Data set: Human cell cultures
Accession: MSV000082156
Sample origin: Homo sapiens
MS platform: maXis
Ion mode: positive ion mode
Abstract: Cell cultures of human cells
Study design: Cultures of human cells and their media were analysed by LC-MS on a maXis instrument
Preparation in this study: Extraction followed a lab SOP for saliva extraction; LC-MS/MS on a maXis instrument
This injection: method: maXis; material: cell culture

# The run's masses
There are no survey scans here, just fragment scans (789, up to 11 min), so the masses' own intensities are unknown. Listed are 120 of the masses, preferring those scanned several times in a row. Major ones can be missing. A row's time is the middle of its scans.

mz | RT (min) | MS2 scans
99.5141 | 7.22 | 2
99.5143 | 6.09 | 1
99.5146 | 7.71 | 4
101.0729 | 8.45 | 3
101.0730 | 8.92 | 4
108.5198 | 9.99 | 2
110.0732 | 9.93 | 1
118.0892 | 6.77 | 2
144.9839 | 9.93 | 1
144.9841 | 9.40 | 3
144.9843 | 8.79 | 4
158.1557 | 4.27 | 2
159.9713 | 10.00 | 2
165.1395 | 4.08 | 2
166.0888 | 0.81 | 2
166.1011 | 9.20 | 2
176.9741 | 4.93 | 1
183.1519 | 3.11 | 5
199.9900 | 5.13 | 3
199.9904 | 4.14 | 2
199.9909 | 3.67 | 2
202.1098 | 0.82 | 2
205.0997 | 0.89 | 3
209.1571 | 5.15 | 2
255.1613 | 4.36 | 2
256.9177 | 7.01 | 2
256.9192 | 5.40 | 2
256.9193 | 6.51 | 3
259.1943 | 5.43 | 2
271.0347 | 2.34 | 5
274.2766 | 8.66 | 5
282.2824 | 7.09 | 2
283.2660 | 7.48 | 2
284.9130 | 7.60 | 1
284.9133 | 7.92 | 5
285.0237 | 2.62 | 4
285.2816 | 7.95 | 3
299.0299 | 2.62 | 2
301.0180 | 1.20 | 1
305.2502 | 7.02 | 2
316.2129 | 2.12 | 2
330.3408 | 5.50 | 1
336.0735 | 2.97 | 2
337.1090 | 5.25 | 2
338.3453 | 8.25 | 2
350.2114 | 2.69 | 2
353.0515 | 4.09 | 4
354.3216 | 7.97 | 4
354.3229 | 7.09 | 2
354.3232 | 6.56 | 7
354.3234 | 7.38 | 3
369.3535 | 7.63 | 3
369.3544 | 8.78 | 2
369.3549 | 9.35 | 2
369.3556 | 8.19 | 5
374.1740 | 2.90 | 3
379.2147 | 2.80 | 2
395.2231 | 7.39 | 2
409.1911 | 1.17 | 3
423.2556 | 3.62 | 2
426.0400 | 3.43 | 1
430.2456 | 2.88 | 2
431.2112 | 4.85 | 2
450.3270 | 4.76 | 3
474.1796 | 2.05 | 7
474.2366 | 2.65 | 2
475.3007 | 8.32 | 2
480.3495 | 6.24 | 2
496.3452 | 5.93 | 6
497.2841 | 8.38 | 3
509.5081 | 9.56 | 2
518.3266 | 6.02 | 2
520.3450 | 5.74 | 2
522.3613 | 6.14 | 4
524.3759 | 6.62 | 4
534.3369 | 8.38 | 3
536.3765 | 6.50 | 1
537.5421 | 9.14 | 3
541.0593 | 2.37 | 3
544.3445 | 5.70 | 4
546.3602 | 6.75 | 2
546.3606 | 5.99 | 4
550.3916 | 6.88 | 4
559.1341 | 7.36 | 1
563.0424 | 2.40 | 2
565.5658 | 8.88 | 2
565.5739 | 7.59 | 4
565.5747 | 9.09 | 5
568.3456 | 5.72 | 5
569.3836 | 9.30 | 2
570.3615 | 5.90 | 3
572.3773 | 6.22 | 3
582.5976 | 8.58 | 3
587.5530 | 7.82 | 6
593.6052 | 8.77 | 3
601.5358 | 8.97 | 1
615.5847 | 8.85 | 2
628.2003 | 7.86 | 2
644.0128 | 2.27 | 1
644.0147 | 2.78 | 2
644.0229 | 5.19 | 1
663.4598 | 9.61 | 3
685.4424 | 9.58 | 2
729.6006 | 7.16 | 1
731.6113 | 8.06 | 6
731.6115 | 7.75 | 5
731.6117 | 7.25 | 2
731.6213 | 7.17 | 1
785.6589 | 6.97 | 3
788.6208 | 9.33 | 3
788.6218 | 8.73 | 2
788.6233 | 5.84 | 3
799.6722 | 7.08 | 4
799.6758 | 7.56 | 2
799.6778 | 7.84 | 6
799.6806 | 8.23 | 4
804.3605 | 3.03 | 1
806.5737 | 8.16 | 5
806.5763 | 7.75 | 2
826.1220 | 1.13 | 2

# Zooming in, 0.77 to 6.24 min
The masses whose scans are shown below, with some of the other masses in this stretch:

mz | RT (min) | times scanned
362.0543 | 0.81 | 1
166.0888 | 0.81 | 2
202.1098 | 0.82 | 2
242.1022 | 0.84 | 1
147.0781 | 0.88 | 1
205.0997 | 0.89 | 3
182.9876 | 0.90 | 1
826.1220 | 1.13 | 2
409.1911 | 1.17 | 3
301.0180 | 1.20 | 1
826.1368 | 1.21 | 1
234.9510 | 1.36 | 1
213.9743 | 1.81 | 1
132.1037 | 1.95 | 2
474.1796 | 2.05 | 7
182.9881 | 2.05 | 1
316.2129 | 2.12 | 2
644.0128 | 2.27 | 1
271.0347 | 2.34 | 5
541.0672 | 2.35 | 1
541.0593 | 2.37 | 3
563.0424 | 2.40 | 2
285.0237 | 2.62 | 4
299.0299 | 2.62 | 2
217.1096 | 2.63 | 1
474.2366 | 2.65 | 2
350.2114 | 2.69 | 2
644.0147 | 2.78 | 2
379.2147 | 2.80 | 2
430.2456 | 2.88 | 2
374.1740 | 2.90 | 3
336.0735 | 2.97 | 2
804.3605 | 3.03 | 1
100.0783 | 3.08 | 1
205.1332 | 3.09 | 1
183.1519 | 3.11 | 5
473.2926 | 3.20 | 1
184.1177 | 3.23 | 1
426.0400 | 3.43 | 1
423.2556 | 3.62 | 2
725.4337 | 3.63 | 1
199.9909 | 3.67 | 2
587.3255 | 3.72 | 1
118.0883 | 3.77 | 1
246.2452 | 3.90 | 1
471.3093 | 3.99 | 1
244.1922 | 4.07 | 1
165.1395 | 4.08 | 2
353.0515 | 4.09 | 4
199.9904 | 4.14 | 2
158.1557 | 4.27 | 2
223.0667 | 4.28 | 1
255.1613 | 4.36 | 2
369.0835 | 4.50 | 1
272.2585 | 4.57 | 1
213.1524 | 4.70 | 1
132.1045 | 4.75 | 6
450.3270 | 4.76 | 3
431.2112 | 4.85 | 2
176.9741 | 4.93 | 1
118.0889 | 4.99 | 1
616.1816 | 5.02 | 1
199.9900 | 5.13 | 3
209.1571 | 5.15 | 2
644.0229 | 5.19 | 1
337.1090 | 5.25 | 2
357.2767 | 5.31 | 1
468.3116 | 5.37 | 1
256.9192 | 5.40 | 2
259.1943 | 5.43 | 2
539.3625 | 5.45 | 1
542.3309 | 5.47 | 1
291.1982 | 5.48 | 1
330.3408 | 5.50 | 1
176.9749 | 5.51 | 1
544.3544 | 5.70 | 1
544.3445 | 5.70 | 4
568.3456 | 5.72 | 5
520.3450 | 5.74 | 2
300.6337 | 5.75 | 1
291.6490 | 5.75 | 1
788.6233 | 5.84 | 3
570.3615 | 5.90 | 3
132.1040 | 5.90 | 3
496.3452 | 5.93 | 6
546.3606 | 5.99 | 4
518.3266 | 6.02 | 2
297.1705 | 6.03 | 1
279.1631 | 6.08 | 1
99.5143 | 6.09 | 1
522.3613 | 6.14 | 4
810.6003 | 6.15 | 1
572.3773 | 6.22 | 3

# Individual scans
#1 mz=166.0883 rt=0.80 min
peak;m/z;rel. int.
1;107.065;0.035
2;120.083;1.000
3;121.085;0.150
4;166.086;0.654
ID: Ion C9H12NO2+, likely [M+H]+ of C9H11NO2; structure open.
Structure candidates for C9H11NO2 [M+H]+, most likely first: Phenylalanine, NC(Cc1ccccc1)C(=O)O, p=0.30; 4,5,6,7-tetrahydro-3H-indole-5-carboxylic acid, O=C(O)C1CCC2=C(CC=N2)C1, p=0.04; not listed, p=0.66
Peak assignments: m/z 120.083 C8H10N+ (loss of CH2O2); m/z 166.086 C9H12NO2+ precursor

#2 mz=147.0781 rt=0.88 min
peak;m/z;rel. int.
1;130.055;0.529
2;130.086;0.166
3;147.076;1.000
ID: Composition C5H11N2O3+; not identified further. This scan alone may not settle the call.

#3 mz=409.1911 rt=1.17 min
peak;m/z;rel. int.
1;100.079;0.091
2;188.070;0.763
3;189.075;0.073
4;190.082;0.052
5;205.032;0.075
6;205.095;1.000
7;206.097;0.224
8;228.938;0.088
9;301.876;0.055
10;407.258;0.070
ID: Composition C22H25N4O4+; not identified further. Likely class: Indoles and derivatives.
Peak assignments: m/z 188.070 C11H10NO2+; m/z 190.082 C6H12N3O4+; m/z 205.095 C6H13N4O4+

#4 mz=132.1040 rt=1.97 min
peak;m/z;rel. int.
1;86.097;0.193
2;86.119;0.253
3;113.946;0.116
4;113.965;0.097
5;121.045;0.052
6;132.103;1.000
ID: Best ion formula, uncertain: C6H14NO2+.

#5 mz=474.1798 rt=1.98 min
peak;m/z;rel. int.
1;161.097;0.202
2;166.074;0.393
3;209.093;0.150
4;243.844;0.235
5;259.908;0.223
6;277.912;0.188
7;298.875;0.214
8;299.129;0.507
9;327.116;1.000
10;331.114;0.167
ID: [M+H]+ of C20H23N7O7; a weak lead is Folinic acid, Nc1nc(=O)c2c([nH]1)NCC(CNc1ccc(C(=O)NC(CCC(=O)O)C(=O)O)cc1)N2C=O or something close to it.
Structure candidates for C20H23N7O7 [M+H]+, most likely first: Folinic acid, Nc1nc(=O)c2c([nH]1)NCC(CNc1ccc(C(=O)NC(CCC(=O)O)C(=O)O)cc1)N2C=O, p=0.39; 10-Formyltetrahydrofolate, Nc1nc2c(c(=O)[nH]1)NC(CN(C=O)c1ccc(C(=O)NC(CCC(=O)O)C(=O)O)cc1)CN2, p=0.23; not listed, p=0.38
Peak assignments: m/z 161.097 C11H13O+; m/z 166.074 C6H8N5O+; m/z 209.093 C10H13N2O3+

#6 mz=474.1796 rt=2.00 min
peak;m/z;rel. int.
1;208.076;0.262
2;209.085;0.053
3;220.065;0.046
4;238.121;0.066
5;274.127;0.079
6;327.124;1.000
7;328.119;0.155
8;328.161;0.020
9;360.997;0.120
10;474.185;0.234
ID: [M+H]+ of C20H23N7O7; best candidate, uncertain: Folinic acid, Nc1nc(=O)c2c([nH]1)NCC(CNc1ccc(C(=O)NC(CCC(=O)O)C(=O)O)cc1)N2C=O. This scan alone may not settle the call.
Structure candidates for C20H23N7O7 [M+H]+, most likely first: Folinic acid, Nc1nc(=O)c2c([nH]1)NCC(CNc1ccc(C(=O)NC(CCC(=O)O)C(=O)O)cc1)N2C=O, p=0.63; 10-Formyltetrahydrofolate, Nc1nc2c(c(=O)[nH]1)NC(CN(C=O)c1ccc(C(=O)NC(CCC(=O)O)C(=O)O)cc1)CN2, p=0.05; CN1C(=O)c2nc(N)nc(=O)n2CC1CNc1ccc(C(=O)NC(CCC(=O)O)C(=O)O)cc1, p=0.04; Nc1nc(O)c2c(n1)NC(CNc1ccc(C(=O)NC(CCC(=O)O)C(=O)O)cc1)CN2C=O, p=0.04; not listed, p=0.24
Peak assignments: m/z 208.076 C14H10NO+

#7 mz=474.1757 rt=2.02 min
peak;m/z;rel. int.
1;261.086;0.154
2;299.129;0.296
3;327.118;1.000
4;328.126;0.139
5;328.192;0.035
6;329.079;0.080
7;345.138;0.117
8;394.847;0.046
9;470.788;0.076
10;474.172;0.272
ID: [M+H]+ of C20H23N7O7; best candidate, uncertain: Folinic acid, Nc1nc(=O)c2c([nH]1)NCC(CNc1ccc(C(=O)NC(CCC(=O)O)C(=O)O)cc1)N2C=O.
Structure candidates for C20H23N7O7 [M+H]+, most likely first: Folinic acid, Nc1nc(=O)c2c([nH]1)NCC(CNc1ccc(C(=O)NC(CCC(=O)O)C(=O)O)cc1)N2C=O, p=0.53; CN1C(=O)c2nc(N)nc(=O)n2CC1CNc1ccc(C(=O)NC(CCC(=O)O)C(=O)O)cc1, p=0.13; Nc1nc(O)c2c(n1)NC(CNc1ccc(C(=O)NC(CCC(=O)O)C(=O)O)cc1)CN2C=O, p=0.07; Nc1nc2c(c(=O)n1C=O)NC(CNc1ccc(C(=O)NC(CCC(=O)O)C(=O)O)cc1)CN2, p=0.04; 10-Formyltetrahydrofolate, Nc1nc2c(c(=O)[nH]1)NC(CN(C=O)c1ccc(C(=O)NC(CCC(=O)O)C(=O)O)cc1)CN2, p=0.04; not listed, p=0.19
Peak assignments: m/z 328.126 C12H18N5O6+ (loss of C8H6N2O); m/z 474.172 C20H24N7O7+ precursor

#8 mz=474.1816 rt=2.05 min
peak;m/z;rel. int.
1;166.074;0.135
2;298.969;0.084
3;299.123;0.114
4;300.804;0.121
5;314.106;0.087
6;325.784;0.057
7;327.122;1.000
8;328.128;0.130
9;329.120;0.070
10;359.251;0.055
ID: [M+H]+ of C20H23N7O7; best candidate, uncertain: Folinic acid, Nc1nc(=O)c2c([nH]1)NCC(CNc1ccc(C(=O)NC(CCC(=O)O)C(=O)O)cc1)N2C=O.
Structure candidates for C20H23N7O7 [M+H]+, most likely first: Folinic acid, Nc1nc(=O)c2c([nH]1)NCC(CNc1ccc(C(=O)NC(CCC(=O)O)C(=O)O)cc1)N2C=O, p=0.53; CN1C(=O)c2nc(N)nc(=O)n2CC1CNc1ccc(C(=O)NC(CCC(=O)O)C(=O)O)cc1, p=0.13; Nc1nc(O)c2c(n1)NC(CNc1ccc(C(=O)NC(CCC(=O)O)C(=O)O)cc1)CN2C=O, p=0.07; Nc1nc2c(c(=O)n1C=O)NC(CNc1ccc(C(=O)NC(CCC(=O)O)C(=O)O)cc1)CN2, p=0.04; 10-Formyltetrahydrofolate, Nc1nc2c(c(=O)[nH]1)NC(CN(C=O)c1ccc(C(=O)NC(CCC(=O)O)C(=O)O)cc1)CN2, p=0.04; not listed, p=0.19

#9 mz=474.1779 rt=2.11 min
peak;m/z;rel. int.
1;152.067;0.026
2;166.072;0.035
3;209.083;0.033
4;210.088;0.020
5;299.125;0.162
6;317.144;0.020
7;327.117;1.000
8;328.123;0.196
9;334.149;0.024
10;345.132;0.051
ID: [M+H]+ of C20H23N7O7; best candidate, uncertain: Folinic acid, Nc1nc(=O)c2c([nH]1)NCC(CNc1ccc(C(=O)NC(CCC(=O)O)C(=O)O)cc1)N2C=O. Likely class: Carboxylic acids and derivatives.
Structure candidates for C20H23N7O7 [M+H]+, most likely first: Folinic acid, Nc1nc(=O)c2c([nH]1)NCC(CNc1ccc(C(=O)NC(CCC(=O)O)C(=O)O)cc1)N2C=O, p=0.55; CN1C(=O)c2nc(N)nc(=O)n2CC1CNc1ccc(C(=O)NC(CCC(=O)O)C(=O)O)cc1, p=0.13; Nc1nc(O)c2c(n1)NC(CNc1ccc(C(=O)NC(CCC(=O)O)C(=O)O)cc1)CN2C=O, p=0.07; Nc1nc2c(c(=O)n1C=O)NC(CNc1ccc(C(=O)NC(CCC(=O)O)C(=O)O)cc1)CN2, p=0.04; 10-Formyltetrahydrofolate, Nc1nc2c(c(=O)[nH]1)NC(CN(C=O)c1ccc(C(=O)NC(CCC(=O)O)C(=O)O)cc1)CN2, p=0.04; not listed, p=0.17
Peak assignments: m/z 327.117 C14H19N2O7+ (loss of C6H5N5); m/z 345.132 C15H17N6O4+ (loss of C5H7NO3)

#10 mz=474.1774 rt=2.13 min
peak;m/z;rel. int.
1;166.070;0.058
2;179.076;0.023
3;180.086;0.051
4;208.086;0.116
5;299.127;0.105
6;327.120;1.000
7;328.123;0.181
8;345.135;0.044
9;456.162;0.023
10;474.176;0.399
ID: [M+H]+, C20H23N7O7, N=c1nc(O)c2c([nH]1)NCC(CNc1ccc(C(=O)NC(CCC(=O)O)C(=O)O)cc1)N2C=O, Folinic acid [level 2]

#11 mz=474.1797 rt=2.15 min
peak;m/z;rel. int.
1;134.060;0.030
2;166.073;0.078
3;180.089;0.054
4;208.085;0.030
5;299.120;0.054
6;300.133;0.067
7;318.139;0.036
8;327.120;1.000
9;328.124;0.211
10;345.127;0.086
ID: [M+H]+ of C20H23N7O7; best candidate, uncertain: Folinic acid, Nc1nc(=O)c2c([nH]1)NCC(CNc1ccc(C(=O)NC(CCC(=O)O)C(=O)O)cc1)N2C=O. Likely class: Carboxylic acids and derivatives.
Structure candidates for C20H23N7O7 [M+H]+, most likely first: Folinic acid, Nc1nc(=O)c2c([nH]1)NCC(CNc1ccc(C(=O)NC(CCC(=O)O)C(=O)O)cc1)N2C=O, p=0.54; CN1C(=O)c2nc(N)nc(=O)n2CC1CNc1ccc(C(=O)NC(CCC(=O)O)C(=O)O)cc1, p=0.13; Nc1nc(O)c2c(n1)NC(CNc1ccc(C(=O)NC(CCC(=O)O)C(=O)O)cc1)CN2C=O, p=0.07; Nc1nc2c(c(=O)n1C=O)NC(CNc1ccc(C(=O)NC(CCC(=O)O)C(=O)O)cc1)CN2, p=0.04; 10-Formyltetrahydrofolate, Nc1nc2c(c(=O)[nH]1)NC(CN(C=O)c1ccc(C(=O)NC(CCC(=O)O)C(=O)O)cc1)CN2, p=0.04; not listed, p=0.18

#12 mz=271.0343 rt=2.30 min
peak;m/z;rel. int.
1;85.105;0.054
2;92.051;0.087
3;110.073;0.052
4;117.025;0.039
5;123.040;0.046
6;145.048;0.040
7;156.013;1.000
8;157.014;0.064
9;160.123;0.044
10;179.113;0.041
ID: C9H10N4O2S2, [M+H]+: sulfamethizole or an isomer (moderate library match). Cc1nnc(NS(=O)(=O)c2ccc(N)cc2)s1.
Peak assignments: m/z 92.051 C6H6N+ (loss of C3H5N3O2S2); m/z 156.013 C6H6NO2S+ (loss of C3H5N3S)

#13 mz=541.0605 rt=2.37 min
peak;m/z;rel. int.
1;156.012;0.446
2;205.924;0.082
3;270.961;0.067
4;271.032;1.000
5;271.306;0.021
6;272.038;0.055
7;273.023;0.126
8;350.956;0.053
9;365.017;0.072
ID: Comes out with scan 12, and the two masses fit one molecule, C9H10N4O2S2, as [M+H]+ there and [2M+H]+ here. Going by this scan only: Possibly a dimer of the ion at 271.032. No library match. Candidate ion formulas, none certain: C16H23NaO17P+, score 0.10.

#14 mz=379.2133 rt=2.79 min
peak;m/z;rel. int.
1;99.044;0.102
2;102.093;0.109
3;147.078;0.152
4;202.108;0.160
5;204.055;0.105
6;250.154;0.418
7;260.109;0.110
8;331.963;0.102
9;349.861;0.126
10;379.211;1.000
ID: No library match. Formula: undetermined.

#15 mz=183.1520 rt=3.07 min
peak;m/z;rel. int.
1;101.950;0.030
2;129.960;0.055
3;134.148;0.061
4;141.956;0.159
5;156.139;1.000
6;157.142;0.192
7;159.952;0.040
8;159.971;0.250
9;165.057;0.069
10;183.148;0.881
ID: Ion C10H19N2O+, likely [M+H]+ of C10H18N2O; structure open. This scan alone may not settle the call.
Peak assignments: m/z 156.139 C9H18NO+ (loss of HCN); m/z 183.148 C10H19N2O+ precursor

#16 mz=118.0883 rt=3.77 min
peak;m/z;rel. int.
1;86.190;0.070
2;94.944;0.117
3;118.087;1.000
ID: Best ion formula, uncertain: C5H12NO2+. This scan alone may not settle the call.

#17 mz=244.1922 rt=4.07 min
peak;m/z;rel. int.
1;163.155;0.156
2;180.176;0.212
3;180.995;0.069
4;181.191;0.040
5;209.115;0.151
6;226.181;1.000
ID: Ion C13H26NO3+, likely [M+H]+ of C13H25NO3; structure open.
Peak assignments: m/z 180.176 C12H22N+ (loss of CH2O2 + H2O); m/z 226.181 C13H24NO2+ (loss of H2O)

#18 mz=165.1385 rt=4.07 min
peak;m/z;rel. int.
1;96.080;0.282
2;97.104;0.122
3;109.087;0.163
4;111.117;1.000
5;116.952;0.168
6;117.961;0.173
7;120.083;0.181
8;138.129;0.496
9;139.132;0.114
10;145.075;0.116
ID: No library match. Candidate ion formulas, none certain: C10H17N2+, score 0.34.

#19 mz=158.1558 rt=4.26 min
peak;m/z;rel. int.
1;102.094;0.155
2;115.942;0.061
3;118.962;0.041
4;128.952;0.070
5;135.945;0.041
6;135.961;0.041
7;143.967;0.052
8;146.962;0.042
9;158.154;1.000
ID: Best ion formula, uncertain: C9H20NO+.

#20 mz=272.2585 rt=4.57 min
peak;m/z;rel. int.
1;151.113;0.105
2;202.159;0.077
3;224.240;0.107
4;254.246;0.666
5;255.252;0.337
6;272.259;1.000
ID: Best ion formula, uncertain: C16H34NO2+. This scan alone may not settle the call.

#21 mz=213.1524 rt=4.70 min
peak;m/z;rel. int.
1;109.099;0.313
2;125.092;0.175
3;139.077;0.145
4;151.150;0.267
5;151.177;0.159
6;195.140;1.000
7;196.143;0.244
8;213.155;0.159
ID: Ion C12H21O3+, likely [M+H]+ of C12H20O3; structure open.
Peak assignments: m/z 139.077 C8H11O2+ (loss of C4H10O); m/z 151.150 C11H19+ (loss of CH2O3); m/z 195.140 C12H19O2+ (loss of H2O)

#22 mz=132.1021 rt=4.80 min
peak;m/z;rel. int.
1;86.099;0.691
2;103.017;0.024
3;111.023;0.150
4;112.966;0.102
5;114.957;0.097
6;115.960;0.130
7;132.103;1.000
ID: Composition C6H14NO2+; not identified further. This scan alone may not settle the call.

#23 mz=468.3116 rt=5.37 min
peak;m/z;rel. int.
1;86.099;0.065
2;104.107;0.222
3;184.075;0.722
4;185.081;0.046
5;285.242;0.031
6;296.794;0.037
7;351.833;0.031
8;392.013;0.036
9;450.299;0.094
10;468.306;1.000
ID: lysophosphatidylcholine; LPC 14:0; C22H46NO7P; [M+H]+.
Peak assignments: m/z 104.107 C5H14NO+; m/z 285.242 C17H33O3+ (loss of C5H14NO4P); m/z 450.299 C22H45NO6P+ (loss of H2O); m/z 468.306 C22H47NO7P+ precursor

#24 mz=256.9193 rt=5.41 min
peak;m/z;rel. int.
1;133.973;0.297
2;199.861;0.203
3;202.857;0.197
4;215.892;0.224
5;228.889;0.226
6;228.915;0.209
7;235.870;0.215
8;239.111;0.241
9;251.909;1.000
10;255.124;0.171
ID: Reads as inorganic or metal-containing ion. This scan alone may not settle the call.

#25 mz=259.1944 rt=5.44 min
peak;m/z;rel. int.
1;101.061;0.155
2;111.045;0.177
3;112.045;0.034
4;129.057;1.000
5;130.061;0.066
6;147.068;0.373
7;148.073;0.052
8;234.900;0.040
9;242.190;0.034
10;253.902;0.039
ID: Ion C14H27O4+, likely [M+H]+ of C14H26O4; structure open. This scan alone may not settle the call.
Peak assignments: m/z 101.061 C5H9O2+ (loss of C9H18O2); m/z 111.045 C6H7O2+; m/z 129.057 C6H9O3+ (loss of C8H18O)

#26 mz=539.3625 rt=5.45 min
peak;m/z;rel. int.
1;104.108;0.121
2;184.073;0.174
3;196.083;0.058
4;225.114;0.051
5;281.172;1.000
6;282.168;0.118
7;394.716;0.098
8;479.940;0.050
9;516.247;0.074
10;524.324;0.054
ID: Comes out with scan 25, and together they fit one molecule, C14H26O4, as [M+H]+ there and [2M+Na]+ here. [2M+Na]+ of C14H26O4; best candidate, uncertain: dibutyladipate, CCCCOC(=O)CCCCC(=O)OCCCC. This ion alone may not settle the call.
Peak assignments: m/z 225.114 C12H17O4+; m/z 281.172 C14H26NaO4+

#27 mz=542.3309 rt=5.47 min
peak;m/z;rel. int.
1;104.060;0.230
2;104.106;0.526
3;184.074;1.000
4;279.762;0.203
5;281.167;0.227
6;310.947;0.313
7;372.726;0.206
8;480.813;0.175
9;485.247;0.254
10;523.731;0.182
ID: Lipid: LPC 20:5 (C28H48NO7P, [M+H]+).
Peak assignments: m/z 104.106 C5H14NO+; m/z 184.074 C5H15NO4P+

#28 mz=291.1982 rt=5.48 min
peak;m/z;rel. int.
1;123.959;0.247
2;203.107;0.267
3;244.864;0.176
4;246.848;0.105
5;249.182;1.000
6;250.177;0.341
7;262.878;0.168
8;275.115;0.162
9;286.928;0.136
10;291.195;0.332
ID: Composition C18H27O3+; not identified further. This scan alone may not settle the call. Some main peaks are unassigned, so the spectrum may be mixed.

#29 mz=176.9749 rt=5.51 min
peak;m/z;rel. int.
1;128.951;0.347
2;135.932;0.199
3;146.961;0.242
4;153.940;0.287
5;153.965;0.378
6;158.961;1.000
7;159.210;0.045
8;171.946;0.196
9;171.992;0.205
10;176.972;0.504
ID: Reads as inorganic or metal-containing ion. This scan alone may not settle the call.

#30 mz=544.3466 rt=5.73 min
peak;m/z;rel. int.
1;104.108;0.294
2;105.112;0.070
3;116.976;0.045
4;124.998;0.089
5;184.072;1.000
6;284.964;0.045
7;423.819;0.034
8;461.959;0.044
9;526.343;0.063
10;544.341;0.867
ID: lysophosphatidylcholine; LPC 20:4; C28H50NO7P; [M+H]+.
Peak assignments: m/z 104.108 C5H14NO+; m/z 184.072 C5H15NO4P+; m/z 544.341 C28H51NO7P+ precursor

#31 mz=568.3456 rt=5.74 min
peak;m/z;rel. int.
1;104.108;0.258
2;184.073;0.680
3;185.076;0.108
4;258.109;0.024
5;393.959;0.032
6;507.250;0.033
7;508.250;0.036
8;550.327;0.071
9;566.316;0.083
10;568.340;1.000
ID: Probably LPC 22:6, C30H50NO7P, as [M+H]+.
Peak assignments: m/z 104.108 C5H14NO+; m/z 184.073 C5H15NO4P+; m/z 550.327 C30H49NO6P+ (loss of H2O); m/z 568.340 C30H51NO7P+ precursor

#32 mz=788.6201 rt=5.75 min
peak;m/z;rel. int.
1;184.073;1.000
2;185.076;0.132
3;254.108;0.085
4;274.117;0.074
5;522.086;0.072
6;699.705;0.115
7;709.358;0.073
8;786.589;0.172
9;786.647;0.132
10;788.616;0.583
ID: PC 36:1, C44H86NO8P, [M+H]+; phosphatidylcholine by its class-specific fragments.
Peak assignments: m/z 184.073 C5H15NO4P+; m/z 788.616 C44H87NO8P+ precursor

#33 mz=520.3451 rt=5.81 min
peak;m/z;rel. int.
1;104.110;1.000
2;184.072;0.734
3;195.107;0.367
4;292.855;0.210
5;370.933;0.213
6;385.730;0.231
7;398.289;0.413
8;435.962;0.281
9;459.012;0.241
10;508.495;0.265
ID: Best ion formula, uncertain: C26H51NO7P+.

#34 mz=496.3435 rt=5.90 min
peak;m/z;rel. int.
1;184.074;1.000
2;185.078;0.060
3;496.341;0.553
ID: Composition C24H51NO7P+; not identified further.
Peak assignments: m/z 184.074 C5H15NO4P+; m/z 496.341 C24H51NO7P+ precursor

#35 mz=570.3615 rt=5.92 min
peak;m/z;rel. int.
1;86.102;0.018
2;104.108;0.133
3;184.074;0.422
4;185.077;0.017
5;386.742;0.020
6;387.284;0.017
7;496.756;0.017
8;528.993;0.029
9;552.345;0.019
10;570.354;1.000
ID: Lipid: LPC 22:5 (C30H52NO7P, [M+H]+).
Peak assignments: m/z 104.108 C5H14NO+; m/z 184.074 C5H15NO4P+; m/z 552.345 C30H51NO6P+ (loss of H2O); m/z 570.354 C30H53NO7P+ precursor

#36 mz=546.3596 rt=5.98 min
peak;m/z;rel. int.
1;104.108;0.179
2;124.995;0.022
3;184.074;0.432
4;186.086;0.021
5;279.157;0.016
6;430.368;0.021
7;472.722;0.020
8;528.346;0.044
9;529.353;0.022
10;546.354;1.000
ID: Level 3: LPC 20:3 | C28H52NO7P | [M+H]+.
Peak assignments: m/z 104.108 C5H14NO+; m/z 184.074 C5H15NO4P+; m/z 528.346 C28H51NO6P+ (loss of H2O); m/z 546.354 C28H53NO7P+ precursor

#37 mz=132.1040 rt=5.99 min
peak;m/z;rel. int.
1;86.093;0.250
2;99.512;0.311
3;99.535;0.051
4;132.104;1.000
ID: Composition C6H14NO2+; not identified further. This scan alone may not settle the call.

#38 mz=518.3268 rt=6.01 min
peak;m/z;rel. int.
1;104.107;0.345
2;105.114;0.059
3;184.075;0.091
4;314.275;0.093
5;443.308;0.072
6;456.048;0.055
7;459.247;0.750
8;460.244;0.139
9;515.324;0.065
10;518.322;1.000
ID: Probably LPC 16:0, C24H50NO7P, as [M+Na]+.
Peak assignments: m/z 104.107 C5H14NO+; m/z 459.247 C21H41NaO7P+ (loss of C3H9N); m/z 460.244 C20H40NNaO7P+ (loss of C4H10); m/z 518.322 C24H50NNaO7P+ precursor

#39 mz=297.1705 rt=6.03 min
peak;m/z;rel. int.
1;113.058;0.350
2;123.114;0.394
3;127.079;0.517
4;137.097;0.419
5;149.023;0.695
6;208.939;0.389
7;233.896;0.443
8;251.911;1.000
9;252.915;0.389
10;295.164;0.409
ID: Best ion formula, uncertain: C16H25O5+. This ion alone may not settle the call. Some main peaks are unassigned, so the spectrum may be mixed.

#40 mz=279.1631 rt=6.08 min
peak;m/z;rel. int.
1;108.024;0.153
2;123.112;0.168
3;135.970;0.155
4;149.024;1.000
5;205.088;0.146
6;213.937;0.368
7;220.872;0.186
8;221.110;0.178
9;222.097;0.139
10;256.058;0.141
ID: Composition C16H23O4+; not identified further. This scan alone may not settle the call. Some main peaks are unassigned, so the spectrum may be mixed.

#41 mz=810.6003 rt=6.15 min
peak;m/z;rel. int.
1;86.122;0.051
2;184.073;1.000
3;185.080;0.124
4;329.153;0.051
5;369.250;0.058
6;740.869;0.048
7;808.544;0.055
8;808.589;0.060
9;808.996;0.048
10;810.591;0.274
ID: Probably PC 38:4, C46H84NO8P, as [M+H]+.
Peak assignments: m/z 184.073 C5H15NO4P+; m/z 185.080 C9H13O4+

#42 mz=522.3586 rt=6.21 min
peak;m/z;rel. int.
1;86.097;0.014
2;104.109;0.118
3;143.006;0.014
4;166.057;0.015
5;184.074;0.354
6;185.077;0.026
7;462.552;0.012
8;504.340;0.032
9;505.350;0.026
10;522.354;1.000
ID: Lipid: LPC 18:1 (C26H52NO7P, [M+H]+).
Peak assignments: m/z 104.109 C5H14NO+; m/z 184.074 C5H15NO4P+; m/z 522.354 C26H53NO7P+ precursor

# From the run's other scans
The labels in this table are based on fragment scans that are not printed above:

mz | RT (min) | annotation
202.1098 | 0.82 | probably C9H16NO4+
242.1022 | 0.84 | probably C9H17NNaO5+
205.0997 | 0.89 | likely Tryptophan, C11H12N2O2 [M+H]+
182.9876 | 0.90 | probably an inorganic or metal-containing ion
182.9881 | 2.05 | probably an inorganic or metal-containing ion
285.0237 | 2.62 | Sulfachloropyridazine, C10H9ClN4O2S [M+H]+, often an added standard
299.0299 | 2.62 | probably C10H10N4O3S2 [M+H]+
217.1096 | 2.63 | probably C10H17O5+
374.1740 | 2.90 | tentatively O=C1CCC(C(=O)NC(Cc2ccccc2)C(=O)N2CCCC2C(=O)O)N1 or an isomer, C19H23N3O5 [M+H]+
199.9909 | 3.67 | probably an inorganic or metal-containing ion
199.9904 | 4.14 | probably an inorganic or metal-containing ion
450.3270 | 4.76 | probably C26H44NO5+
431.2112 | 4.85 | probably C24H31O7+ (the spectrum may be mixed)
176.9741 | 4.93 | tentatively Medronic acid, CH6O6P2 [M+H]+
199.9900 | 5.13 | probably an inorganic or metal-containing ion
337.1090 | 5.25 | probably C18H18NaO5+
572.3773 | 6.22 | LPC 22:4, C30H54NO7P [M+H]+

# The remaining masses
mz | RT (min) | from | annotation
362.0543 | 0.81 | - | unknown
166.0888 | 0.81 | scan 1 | probably C9H11NO2 [M+H]+
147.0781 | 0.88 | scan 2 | probably C5H11N2O3+
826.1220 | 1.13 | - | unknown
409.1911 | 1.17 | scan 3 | C22H25N4O4+
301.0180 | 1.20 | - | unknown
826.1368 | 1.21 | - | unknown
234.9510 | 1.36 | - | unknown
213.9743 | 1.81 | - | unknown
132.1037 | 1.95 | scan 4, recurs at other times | tentatively C6H14NO2+ (perhaps background, or a peak's tail)
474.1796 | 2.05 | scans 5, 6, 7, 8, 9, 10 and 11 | putatively Folinic acid, C20H23N7O7 [M+H]+
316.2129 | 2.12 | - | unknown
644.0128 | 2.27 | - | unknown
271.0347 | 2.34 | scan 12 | tentatively sulfamethizole or an isomer, C9H10N4O2S2 [M+H]+, often an added standard
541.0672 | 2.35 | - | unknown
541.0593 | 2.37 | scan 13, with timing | probably [2M+H]+ of the molecule that gives 271.0347 (tentatively sulfamethizole or an isomer), often an added standard
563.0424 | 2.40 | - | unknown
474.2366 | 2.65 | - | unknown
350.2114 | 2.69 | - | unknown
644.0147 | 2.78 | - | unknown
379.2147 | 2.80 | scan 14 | unknown
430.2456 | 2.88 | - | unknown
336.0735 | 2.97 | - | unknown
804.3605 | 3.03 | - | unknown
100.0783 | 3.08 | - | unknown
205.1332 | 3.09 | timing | probably [M+Na]+ of the molecule that gives 183.1519 (C10H18N2O)
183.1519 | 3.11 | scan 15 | probably C10H18N2O [M+H]+
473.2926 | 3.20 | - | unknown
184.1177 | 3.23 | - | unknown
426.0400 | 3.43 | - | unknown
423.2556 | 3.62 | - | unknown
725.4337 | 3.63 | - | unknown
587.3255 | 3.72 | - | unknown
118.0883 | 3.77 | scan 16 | tentatively C5H12NO2+
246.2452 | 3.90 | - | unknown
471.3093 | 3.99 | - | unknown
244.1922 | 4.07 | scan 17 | probably C13H25NO3 [M+H]+
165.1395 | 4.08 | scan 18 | unknown
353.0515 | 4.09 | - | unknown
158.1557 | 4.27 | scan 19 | tentatively C9H20NO+
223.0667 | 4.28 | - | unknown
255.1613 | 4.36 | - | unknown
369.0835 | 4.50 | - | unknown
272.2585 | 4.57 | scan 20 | tentatively C16H34NO2+
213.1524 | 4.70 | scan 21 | probably C12H20O3 [M+H]+
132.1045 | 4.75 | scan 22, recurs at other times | probably C6H14NO2+ (perhaps background, or a peak's tail)
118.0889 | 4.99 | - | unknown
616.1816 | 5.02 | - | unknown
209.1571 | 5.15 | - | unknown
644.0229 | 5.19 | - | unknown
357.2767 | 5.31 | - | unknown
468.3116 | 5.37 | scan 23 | LPC 14:0, C22H46NO7P [M+H]+
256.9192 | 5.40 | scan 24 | probably an inorganic or metal-containing ion
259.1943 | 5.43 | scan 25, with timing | probably [M+H]+ of the molecule that gives 539.3625 (tentatively dibutyladipate), usually a lab contaminant
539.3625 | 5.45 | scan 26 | tentatively dibutyladipate, C14H26O4 [2M+Na]+, usually a lab contaminant
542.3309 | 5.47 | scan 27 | LPC 20:5, C28H48NO7P [M+H]+
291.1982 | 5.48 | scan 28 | probably C18H27O3+ (the spectrum may be mixed)
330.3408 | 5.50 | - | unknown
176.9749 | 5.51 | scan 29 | probably an inorganic or metal-containing ion
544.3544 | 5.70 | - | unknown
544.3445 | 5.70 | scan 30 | LPC 20:4, C28H50NO7P [M+H]+
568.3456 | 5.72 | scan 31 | likely LPC 22:6, C30H50NO7P [M+H]+
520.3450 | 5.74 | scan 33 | tentatively C26H51NO7P+
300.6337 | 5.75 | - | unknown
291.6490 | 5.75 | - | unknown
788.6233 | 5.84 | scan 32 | PC 36:1, C44H86NO8P [M+H]+
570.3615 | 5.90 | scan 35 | LPC 22:5, C30H52NO7P [M+H]+
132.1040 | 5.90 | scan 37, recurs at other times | probably C6H14NO2+ (perhaps background, or a peak's tail)
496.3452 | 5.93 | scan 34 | C24H51NO7P+
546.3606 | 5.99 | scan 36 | LPC 20:3, C28H52NO7P [M+H]+
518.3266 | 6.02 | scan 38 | likely LPC 16:0, C24H50NO7P [M+Na]+
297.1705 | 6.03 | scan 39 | tentatively C16H25O5+ (the spectrum may be mixed)
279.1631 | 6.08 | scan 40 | probably C16H23O4+ (the spectrum may be mixed)
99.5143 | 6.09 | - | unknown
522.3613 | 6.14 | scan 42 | LPC 18:1, C26H52NO7P [M+H]+
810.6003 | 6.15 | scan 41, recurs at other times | likely PC 38:4, C46H84NO8P [M+H]+ (perhaps background, or a peak's tail)

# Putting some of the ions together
- At 2.34 min, 2 masses probably come from one molecule, tentatively sulfamethizole or an isomer (C9H10N4O2S2), often an added standard: 271.0347 [M+H]+ and 541.0593 [2M+H]+.
- At 3.11 min, 2 masses probably come from one molecule, C10H18N2O: 183.1519 [M+H]+ and 205.1332 [M+Na]+.
- At 5.45 min, 2 masses probably come from one molecule, tentatively dibutyladipate (C14H26O4), usually a lab contaminant: 539.3625 [2M+Na]+ and 259.1943 [M+H]+.